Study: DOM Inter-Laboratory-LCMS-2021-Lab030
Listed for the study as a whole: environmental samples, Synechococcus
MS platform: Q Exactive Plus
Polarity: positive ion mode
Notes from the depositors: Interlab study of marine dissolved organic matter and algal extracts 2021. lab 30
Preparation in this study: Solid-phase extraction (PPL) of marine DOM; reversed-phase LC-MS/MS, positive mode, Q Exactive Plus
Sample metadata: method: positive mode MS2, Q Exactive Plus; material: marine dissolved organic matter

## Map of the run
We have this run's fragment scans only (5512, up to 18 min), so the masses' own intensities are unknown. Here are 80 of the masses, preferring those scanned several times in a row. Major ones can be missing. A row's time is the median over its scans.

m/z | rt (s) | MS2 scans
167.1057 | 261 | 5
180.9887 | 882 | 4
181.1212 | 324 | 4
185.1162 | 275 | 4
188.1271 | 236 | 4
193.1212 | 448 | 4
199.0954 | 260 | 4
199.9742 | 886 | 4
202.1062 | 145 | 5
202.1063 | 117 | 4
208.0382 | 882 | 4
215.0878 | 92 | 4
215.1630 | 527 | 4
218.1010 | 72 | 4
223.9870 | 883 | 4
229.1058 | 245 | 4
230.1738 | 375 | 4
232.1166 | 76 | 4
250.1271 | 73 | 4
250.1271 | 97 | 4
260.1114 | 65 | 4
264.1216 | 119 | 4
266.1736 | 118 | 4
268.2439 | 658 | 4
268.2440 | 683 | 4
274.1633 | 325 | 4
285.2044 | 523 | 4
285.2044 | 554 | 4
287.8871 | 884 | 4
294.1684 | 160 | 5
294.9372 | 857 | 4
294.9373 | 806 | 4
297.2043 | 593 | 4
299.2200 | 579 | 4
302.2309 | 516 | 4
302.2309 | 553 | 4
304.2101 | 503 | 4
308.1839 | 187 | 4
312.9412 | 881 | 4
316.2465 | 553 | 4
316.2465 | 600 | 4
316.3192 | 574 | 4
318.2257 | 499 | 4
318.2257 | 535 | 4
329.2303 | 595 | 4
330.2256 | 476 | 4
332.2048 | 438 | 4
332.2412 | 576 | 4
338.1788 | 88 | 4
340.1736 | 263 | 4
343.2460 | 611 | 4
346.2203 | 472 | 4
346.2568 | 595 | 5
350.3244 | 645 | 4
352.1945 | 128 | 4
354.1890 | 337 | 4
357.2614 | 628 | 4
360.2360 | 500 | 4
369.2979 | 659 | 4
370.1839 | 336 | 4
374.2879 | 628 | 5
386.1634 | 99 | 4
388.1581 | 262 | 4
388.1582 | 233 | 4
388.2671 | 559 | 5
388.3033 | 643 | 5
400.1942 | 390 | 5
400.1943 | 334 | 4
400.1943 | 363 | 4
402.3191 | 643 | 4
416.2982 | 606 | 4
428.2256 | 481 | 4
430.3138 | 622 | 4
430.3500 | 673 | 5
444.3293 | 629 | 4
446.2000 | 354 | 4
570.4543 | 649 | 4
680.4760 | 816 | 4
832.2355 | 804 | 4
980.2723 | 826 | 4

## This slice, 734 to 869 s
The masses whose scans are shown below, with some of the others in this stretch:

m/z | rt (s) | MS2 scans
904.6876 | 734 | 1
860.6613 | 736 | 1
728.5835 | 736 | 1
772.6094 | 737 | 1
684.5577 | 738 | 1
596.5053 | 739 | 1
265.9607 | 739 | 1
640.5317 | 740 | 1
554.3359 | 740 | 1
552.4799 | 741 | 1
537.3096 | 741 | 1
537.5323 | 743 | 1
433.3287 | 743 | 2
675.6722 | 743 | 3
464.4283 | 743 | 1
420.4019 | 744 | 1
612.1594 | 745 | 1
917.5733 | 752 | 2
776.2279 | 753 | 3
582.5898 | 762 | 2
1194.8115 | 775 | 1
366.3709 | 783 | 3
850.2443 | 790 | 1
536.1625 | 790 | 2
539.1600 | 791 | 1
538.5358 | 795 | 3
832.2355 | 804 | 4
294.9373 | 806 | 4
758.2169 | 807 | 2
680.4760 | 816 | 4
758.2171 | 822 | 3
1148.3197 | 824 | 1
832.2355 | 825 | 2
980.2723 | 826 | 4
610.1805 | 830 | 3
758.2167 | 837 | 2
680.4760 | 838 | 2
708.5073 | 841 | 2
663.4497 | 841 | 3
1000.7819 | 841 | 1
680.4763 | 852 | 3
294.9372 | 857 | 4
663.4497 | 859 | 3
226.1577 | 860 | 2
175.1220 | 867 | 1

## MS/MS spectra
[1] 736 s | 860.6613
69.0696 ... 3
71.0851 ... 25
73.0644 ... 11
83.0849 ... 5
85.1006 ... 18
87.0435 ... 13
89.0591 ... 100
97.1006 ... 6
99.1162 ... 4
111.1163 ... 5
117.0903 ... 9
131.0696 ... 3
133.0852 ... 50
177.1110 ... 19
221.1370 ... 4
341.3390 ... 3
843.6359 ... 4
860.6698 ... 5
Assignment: [M+NH4]+ of C44H90O14; a weak lead is CCCCCCCCCCCCCCCCCCOCCOCCOCCOCCOCCOCCOCCOCCOCCOCCOCCOCCOCCO or something close to it. Estimated probability 0.58. Class: Organooxygen compounds.
Assigned peaks:
- 71.0851 C5H11+
- 73.0644 C4H9O+
- 83.0849 C6H11+
- 85.1006 C6H13+
- 87.0435 C4H7O2+
- 89.0591 C4H9O2+
- 97.1006 C7H13+
- 111.1163 C8H15+
- 117.0903 C6H13O2+
- 133.0852 C6H13O3+
- 177.1110 C8H17O4+
- 860.6698 precursor

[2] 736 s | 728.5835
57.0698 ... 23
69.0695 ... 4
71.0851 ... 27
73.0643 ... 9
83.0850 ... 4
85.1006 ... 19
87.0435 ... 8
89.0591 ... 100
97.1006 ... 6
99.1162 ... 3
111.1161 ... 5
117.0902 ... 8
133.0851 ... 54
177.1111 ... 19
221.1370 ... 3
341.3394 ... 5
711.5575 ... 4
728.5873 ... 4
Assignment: [M+NH4]+ of C38H78O11; a weak lead is CCCCCCCCCCCCCCCCCCOCCOCCOCCOCCOCCOCCOCCOCCOCCOCCO or something close to it. Estimated probability 0.69. Class: Organooxygen compounds.
Assigned peaks:
- 57.0698 C4H9+
- 71.0851 C5H11+
- 73.0643 C4H9O+
- 83.0850 C6H11+
- 85.1006 C6H13+
- 87.0435 C4H7O2+
- 97.1006 C7H13+
- 111.1161 C8H15+
- 117.0902 C6H13O2+
- 341.3394 C22H45O2+
- 711.5575 C38H79O11+ (NH3 lost)
- 728.5873 precursor

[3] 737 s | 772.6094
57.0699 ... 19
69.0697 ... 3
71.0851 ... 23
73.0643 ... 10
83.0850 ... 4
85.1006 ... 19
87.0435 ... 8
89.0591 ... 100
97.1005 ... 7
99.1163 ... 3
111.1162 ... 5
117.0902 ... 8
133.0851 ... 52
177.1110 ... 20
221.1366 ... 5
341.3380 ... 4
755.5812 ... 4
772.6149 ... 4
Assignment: [M+NH4]+ of C40H82O12; a weak lead is CCCCCCCCCCCCCCCCCCOCCOCCOCCOCCOCCOCCOCCOCCOCCOCCOCCO or something close to it. Estimated probability 0.58. Class: Organooxygen compounds.
Assigned peaks:
- 57.0699 C4H9+
- 71.0851 C5H11+
- 73.0643 C4H9O+
- 83.0850 C6H11+
- 85.1006 C6H13+
- 87.0435 C4H7O2+
- 89.0591 C4H9O2+
- 97.1005 C7H13+
- 111.1162 C8H15+
- 117.0902 C6H13O2+
- 133.0851 C6H13O3+
- 177.1110 C8H17O4+
- 221.1366 C10H21O5+
- 772.6149 precursor

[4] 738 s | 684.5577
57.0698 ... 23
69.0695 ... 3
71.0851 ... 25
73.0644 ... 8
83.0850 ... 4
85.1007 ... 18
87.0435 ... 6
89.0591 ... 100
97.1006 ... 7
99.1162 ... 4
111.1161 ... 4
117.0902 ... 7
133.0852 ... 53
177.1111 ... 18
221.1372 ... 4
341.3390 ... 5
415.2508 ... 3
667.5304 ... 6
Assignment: [M+NH4]+ of C36H74O10; a weak lead is CCCCCCCCCCCCCCCCCCOCCOCCOCCOCCOCCOCCOCCOCCOCCO or something close to it. Estimated probability 0.56. Class: Organooxygen compounds.
Assigned peaks:
- 57.0698 C4H9+
- 71.0851 C5H11+
- 73.0644 C4H9O+
- 83.0850 C6H11+
- 85.1007 C6H13+
- 87.0435 C4H7O2+
- 97.1006 C7H13+
- 99.1162 C7H15+
- 117.0902 C6H13O2+
- 341.3390 C22H45O2+
- 667.5304 C36H75O10+ (NH3 lost)

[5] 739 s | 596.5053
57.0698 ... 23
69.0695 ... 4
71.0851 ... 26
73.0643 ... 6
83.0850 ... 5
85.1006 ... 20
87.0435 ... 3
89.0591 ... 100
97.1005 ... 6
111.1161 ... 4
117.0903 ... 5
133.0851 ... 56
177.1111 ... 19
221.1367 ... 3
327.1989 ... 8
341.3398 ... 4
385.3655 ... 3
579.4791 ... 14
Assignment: [M+NH4]+ of C32H66O8; a weak lead is CCCCCCCCCCCCCCCCCCOCCOCCOCCOCCOCCOCCOCCO or something close to it. Estimated probability 0.51. Class: Organooxygen compounds.
Assigned peaks:
- 57.0698 C4H9+
- 71.0851 C5H11+
- 73.0643 C4H9O+
- 83.0850 C6H11+
- 85.1006 C6H13+
- 97.1005 C7H13+
- 117.0903 C6H13O2+
- 327.1989 C14H31O8+
- 579.4791 C32H67O8+ (NH3 lost)

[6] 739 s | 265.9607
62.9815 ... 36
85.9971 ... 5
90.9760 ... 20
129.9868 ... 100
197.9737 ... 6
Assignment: Likely inorganic or metal-containing ion. Estimated probability 0.80.

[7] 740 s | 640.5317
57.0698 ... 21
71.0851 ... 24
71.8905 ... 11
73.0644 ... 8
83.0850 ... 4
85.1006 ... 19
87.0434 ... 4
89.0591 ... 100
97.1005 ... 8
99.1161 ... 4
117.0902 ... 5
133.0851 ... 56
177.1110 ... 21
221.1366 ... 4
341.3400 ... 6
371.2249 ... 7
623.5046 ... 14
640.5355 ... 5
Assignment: [M+NH4]+ of C34H70O9; a weak lead is CCCCCCCCCCCCCCCCCCOCCOCCOCCOCCOCCOCCOCCOCCO or something close to it. Estimated probability 0.61. Class: Organooxygen compounds.
Assigned peaks:
- 57.0698 C4H9+
- 71.0851 C5H11+
- 73.0644 C4H9O+
- 83.0850 C6H11+
- 85.1006 C6H13+
- 87.0434 C4H7O2+
- 97.1005 C7H13+
- 99.1161 C7H15+
- 117.0902 C6H13O2+
- 341.3400 C22H45O2+
- 371.2249 C16H35O9+
- 623.5046 C34H71O9+ (NH3 lost)
- 640.5355 precursor

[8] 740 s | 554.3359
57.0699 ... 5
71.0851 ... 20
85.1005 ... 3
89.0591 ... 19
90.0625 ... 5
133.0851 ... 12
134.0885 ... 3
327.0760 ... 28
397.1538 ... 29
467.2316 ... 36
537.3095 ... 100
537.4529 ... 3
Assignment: Ion formula probably C33H49NO4P+. This ion alone may not settle the call. Estimated probability 0.67.
Assigned peaks:
- 57.0699 C4H9+
- 71.0851 C5H11+
- 327.0760 C18H16O4P+
- 397.1538 C23H26O4P+
- 467.2316 C28H36O4P+ (C5H13N lost)
- 537.3095 C33H46O4P+ (NH3 lost)

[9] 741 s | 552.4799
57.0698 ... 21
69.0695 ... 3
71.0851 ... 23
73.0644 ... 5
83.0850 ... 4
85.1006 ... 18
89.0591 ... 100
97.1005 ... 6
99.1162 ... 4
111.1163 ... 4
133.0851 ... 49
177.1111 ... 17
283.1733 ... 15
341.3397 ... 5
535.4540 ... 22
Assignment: [M+NH4]+ of C30H62O7; a weak lead is CCCCCCCCCCCCCCCCCCOCCOCCOCCOCCOCCOCCO or something close to it. Estimated probability 0.67. Class: Organooxygen compounds.
Assigned peaks:
- 57.0698 C4H9+
- 71.0851 C5H11+
- 73.0644 C4H9O+
- 85.1006 C6H13+
- 97.1005 C7H13+
- 99.1162 C7H15+
- 283.1733 C12H27O7+
- 535.4540 C30H63O7+ (NH3 lost)

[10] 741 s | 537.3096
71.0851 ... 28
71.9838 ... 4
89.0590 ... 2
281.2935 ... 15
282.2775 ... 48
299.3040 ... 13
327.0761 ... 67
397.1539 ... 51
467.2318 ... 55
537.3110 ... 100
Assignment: Tentatively tris[4-(2-methylbutan-2-yl)phenyl] phosphate, CCC(C)(C)c1ccc(OP(=O)(Oc2ccc(C(C)(C)CC)cc2)Oc2ccc(C(C)(C)CC)cc2)cc1 (C33H45O4P, [M+H]+). Estimated probability 0.54.
Candidates for C33H45O4P [M+H]+, with the chance of each:
- tris[4-(2-methylbutan-2-yl)phenyl] phosphate, CCC(C)(C)c1ccc(OP(=O)(Oc2ccc(C(C)(C)CC)cc2)Oc2ccc(C(C)(C)CC)cc2)cc1, p=54%
- something else, p=46%
Assigned peaks:
- 71.0851 C5H11+
- 327.0761 C18H16O4P+
- 397.1539 C23H26O4P+
- 467.2318 C28H36O4P+ (C5H10 lost)
- 537.3110 precursor

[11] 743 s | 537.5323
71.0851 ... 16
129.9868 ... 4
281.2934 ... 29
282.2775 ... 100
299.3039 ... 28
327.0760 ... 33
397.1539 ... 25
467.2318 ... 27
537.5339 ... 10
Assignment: C34H69N2O2+; most likely C34H68N2O2 as [M+H]+. No structure assigned. Estimated probability 0.84.
Candidates for C34H68N2O2 [M+H]+, with the chance of each:
- N-[2-(hexadecanoylamino)ethyl]hexadecanamide, CCCCCCCCCCCCCCCC(=O)NCCNC(=O)CCCCCCCCCCCCCCC, p=38%
- 2-hexyl-N-[2-(2-hexyldecanoylamino)ethyl]decanamide, CCCCCCCCC(CCCCCC)C(=O)NCCNC(=O)C(CCCCCC)CCCCCCCC, p=6%
- something else, p=56%
Assigned peaks:
- 71.0851 C5H11+
- 281.2934 C18H37N2+
- 282.2775 C18H36NO+
- 299.3039 C18H39N2O+
- 537.5339 precursor

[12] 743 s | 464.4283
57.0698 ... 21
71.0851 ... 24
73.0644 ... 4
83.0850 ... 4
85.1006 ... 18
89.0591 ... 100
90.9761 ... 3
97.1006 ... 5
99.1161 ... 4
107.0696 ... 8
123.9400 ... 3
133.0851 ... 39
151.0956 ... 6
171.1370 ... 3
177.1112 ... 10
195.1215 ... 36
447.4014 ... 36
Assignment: [M+NH4]+ of C26H54O5; a weak lead is 2-[2-[2-(2-octadecoxyethoxy)ethoxy]ethoxy]ethanol, CCCCCCCCCCCCCCCCCCOCCOCCOCCOCCO or something close to it. Estimated probability 0.68. Class: Organooxygen compounds.
Assigned peaks:
- 57.0698 C4H9+
- 71.0851 C5H11+
- 85.1006 C6H13+
- 97.1006 C7H13+
- 107.0696 C4H11O3+
- 151.0956 C6H15O4+
- 195.1215 C8H19O5+
- 447.4014 C26H55O5+ (NH3 lost)

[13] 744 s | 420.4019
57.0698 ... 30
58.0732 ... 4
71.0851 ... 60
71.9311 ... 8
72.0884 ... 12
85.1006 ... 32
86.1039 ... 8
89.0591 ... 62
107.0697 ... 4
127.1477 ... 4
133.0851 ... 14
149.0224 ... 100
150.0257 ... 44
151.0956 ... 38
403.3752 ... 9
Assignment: C24H54NO4+; most likely C24H50O4 as [M+NH4]+. No structure assigned. Estimated probability 0.98.
Candidates for C24H50O4 [M+NH4]+, with the chance of each:
- 2-[2-(2-octadecoxyethoxy)ethoxy]ethanol, CCCCCCCCCCCCCCCCCCOCCOCCOCCO, p=23%
- CC(C)CCCCCCCCCCCCCCCOCCOCCOCCO (in silico), p=4%
- something else, p=73%
Assigned peaks:
- 57.0698 C4H9+
- 71.0851 C5H11+
- 85.1006 C6H13+
- 151.0956 C6H15O4+
- 403.3752 C24H51O4+ (NH3 lost)

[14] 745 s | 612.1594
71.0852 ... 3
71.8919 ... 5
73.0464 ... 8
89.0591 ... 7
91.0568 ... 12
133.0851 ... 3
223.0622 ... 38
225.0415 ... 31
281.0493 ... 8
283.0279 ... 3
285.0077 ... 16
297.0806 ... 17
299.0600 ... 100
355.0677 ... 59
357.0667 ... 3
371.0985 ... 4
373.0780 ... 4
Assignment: Likely siloxane background ion. Estimated probability 0.95.

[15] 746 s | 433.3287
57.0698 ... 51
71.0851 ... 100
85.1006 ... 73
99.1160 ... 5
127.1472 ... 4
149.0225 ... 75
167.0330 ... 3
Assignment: C27H45O4+; most likely C27H44O4 as [M+H]+. No structure assigned. Estimated probability 0.92. Class: Benzene and substituted derivatives.
Candidates for C27H44O4 [M+H]+, with the chance of each:
- CC(C)CCCCCCCOC(=O)c1ccccc1C(=O)OCCCCCCC(C)C, p=14%
- 2-O-decyl 1-O-nonyl benzene-1,2-dicarboxylate, CCCCCCCCCCOC(=O)c1ccccc1C(=O)OCCCCCCCCC, p=9%
- something else, p=77%
Assigned peaks:
- 57.0698 C4H9+
- 71.0851 C5H11+
- 85.1006 C6H13+
- 99.1160 C7H15+
- 149.0225 C8H5O3+

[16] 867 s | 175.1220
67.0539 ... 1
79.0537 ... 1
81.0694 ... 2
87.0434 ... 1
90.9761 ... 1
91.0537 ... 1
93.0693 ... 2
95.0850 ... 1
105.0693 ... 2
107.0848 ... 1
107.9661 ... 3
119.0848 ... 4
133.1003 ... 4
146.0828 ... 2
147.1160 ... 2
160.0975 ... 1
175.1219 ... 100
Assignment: Ion formula C11H15N2+; adduct and structure open. Estimated probability 0.99.
Assigned peaks:
- 67.0539 C5H7+
- 79.0537 C6H7+ (C5H8N2 lost)
- 81.0694 C6H9+ (C5H6N2 lost)
- 91.0537 C7H7+ (C4H8N2 lost)
- 93.0693 C7H9+ (C4H6N2 lost)
- 95.0850 C7H11+ (C4H4N2 lost)
- 105.0693 C8H9+ (C3H6N2 lost)
- 107.0848 C8H11+ (C3H4N2 lost)
- 119.0848 C9H11+ (C2H4N2 lost)
- 133.1003 C10H13+ (CH2N2 lost)
- 146.0828 C9H10N2+•
- 175.1219 precursor

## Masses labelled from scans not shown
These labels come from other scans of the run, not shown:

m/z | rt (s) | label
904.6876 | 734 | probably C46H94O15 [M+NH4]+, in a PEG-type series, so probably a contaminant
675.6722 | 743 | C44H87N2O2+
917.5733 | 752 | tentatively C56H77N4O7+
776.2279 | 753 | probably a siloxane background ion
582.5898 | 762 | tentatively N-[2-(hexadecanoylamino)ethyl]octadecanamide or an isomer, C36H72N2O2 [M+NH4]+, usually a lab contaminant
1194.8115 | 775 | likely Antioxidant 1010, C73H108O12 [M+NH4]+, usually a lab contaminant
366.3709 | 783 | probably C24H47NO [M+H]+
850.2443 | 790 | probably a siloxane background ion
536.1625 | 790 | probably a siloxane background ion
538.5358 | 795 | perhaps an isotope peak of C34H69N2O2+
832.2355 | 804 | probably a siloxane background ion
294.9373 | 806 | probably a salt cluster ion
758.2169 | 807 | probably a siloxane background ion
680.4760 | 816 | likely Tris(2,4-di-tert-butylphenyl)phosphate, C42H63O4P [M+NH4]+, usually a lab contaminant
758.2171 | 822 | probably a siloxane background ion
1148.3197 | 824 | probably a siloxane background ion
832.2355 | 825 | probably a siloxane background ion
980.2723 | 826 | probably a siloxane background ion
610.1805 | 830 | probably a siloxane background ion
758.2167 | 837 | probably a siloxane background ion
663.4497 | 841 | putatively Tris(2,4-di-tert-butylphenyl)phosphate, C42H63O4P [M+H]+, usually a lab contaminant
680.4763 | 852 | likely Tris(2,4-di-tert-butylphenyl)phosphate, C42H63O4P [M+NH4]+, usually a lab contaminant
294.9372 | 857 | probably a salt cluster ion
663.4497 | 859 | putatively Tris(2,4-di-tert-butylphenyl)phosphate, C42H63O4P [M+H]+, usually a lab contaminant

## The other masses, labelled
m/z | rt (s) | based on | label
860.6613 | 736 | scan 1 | tentatively CCCCCCCCCCCCCCCCCCOCCOCCOCCOCCOCCOCCOCCOCCOCCOCCOCCOCCOCCO or an isomer, C44H90O14 [M+NH4]+, usually a lab contaminant
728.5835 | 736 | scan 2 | tentatively CCCCCCCCCCCCCCCCCCOCCOCCOCCOCCOCCOCCOCCOCCOCCOCCO or an isomer, C38H78O11 [M+NH4]+, usually a lab contaminant
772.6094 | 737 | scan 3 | tentatively CCCCCCCCCCCCCCCCCCOCCOCCOCCOCCOCCOCCOCCOCCOCCOCCOCCO or an isomer, C40H82O12 [M+NH4]+, usually a lab contaminant
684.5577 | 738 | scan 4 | tentatively CCCCCCCCCCCCCCCCCCOCCOCCOCCOCCOCCOCCOCCOCCOCCO or an isomer, C36H74O10 [M+NH4]+, usually a lab contaminant
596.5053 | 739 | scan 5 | tentatively CCCCCCCCCCCCCCCCCCOCCOCCOCCOCCOCCOCCOCCO or an isomer, C32H66O8 [M+NH4]+, usually a lab contaminant
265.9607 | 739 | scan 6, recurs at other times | probably an inorganic or metal-containing ion (perhaps background, or a peak's tail)
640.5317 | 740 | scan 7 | tentatively CCCCCCCCCCCCCCCCCCOCCOCCOCCOCCOCCOCCOCCOCCO or an isomer, C34H70O9 [M+NH4]+, usually a lab contaminant
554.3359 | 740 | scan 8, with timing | probably [M+NH4]+ of the molecule that gives 537.3096 (tentatively tris[4-(2-methylbutan-2-yl)phenyl] phosphate), usually a lab contaminant
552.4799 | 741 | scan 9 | tentatively CCCCCCCCCCCCCCCCCCOCCOCCOCCOCCOCCOCCO or an isomer, C30H62O7 [M+NH4]+, usually a lab contaminant
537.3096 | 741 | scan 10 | tentatively tris[4-(2-methylbutan-2-yl)phenyl] phosphate, C33H45O4P [M+H]+, usually a lab contaminant
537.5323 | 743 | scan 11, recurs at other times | probably C34H68N2O2 [M+H]+ (perhaps background, or a peak's tail)
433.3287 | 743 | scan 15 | probably C27H44O4 [M+H]+
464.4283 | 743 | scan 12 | tentatively 2-[2-[2-(2-octadecoxyethoxy)ethoxy]ethoxy]ethanol or an isomer, C26H54O5 [M+NH4]+, usually a lab contaminant
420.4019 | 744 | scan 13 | probably C24H50O4 [M+NH4]+
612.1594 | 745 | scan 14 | probably a siloxane background ion
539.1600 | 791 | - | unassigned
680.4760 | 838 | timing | probably [M+NH4]+ of the molecule that gives 663.4497 (putatively Tris(2,4-di-tert-butylphenyl)phosphate), usually a lab contaminant
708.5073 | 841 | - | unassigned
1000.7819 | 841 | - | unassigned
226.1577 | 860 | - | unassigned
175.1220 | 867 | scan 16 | C11H15N2+

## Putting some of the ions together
- At 741 s, 2 masses probably come from one molecule, tentatively tris[4-(2-methylbutan-2-yl)phenyl] phosphate (C33H45O4P), usually a lab contaminant: 537.3096 [M+H]+ and 554.3359 [M+NH4]+.
- At 841 s, 2 masses probably come from one molecule, putatively Tris(2,4-di-tert-butylphenyl)phosphate (C42H63O4P), usually a lab contaminant: 663.4497 [M+H]+ and 680.4760 [M+NH4]+.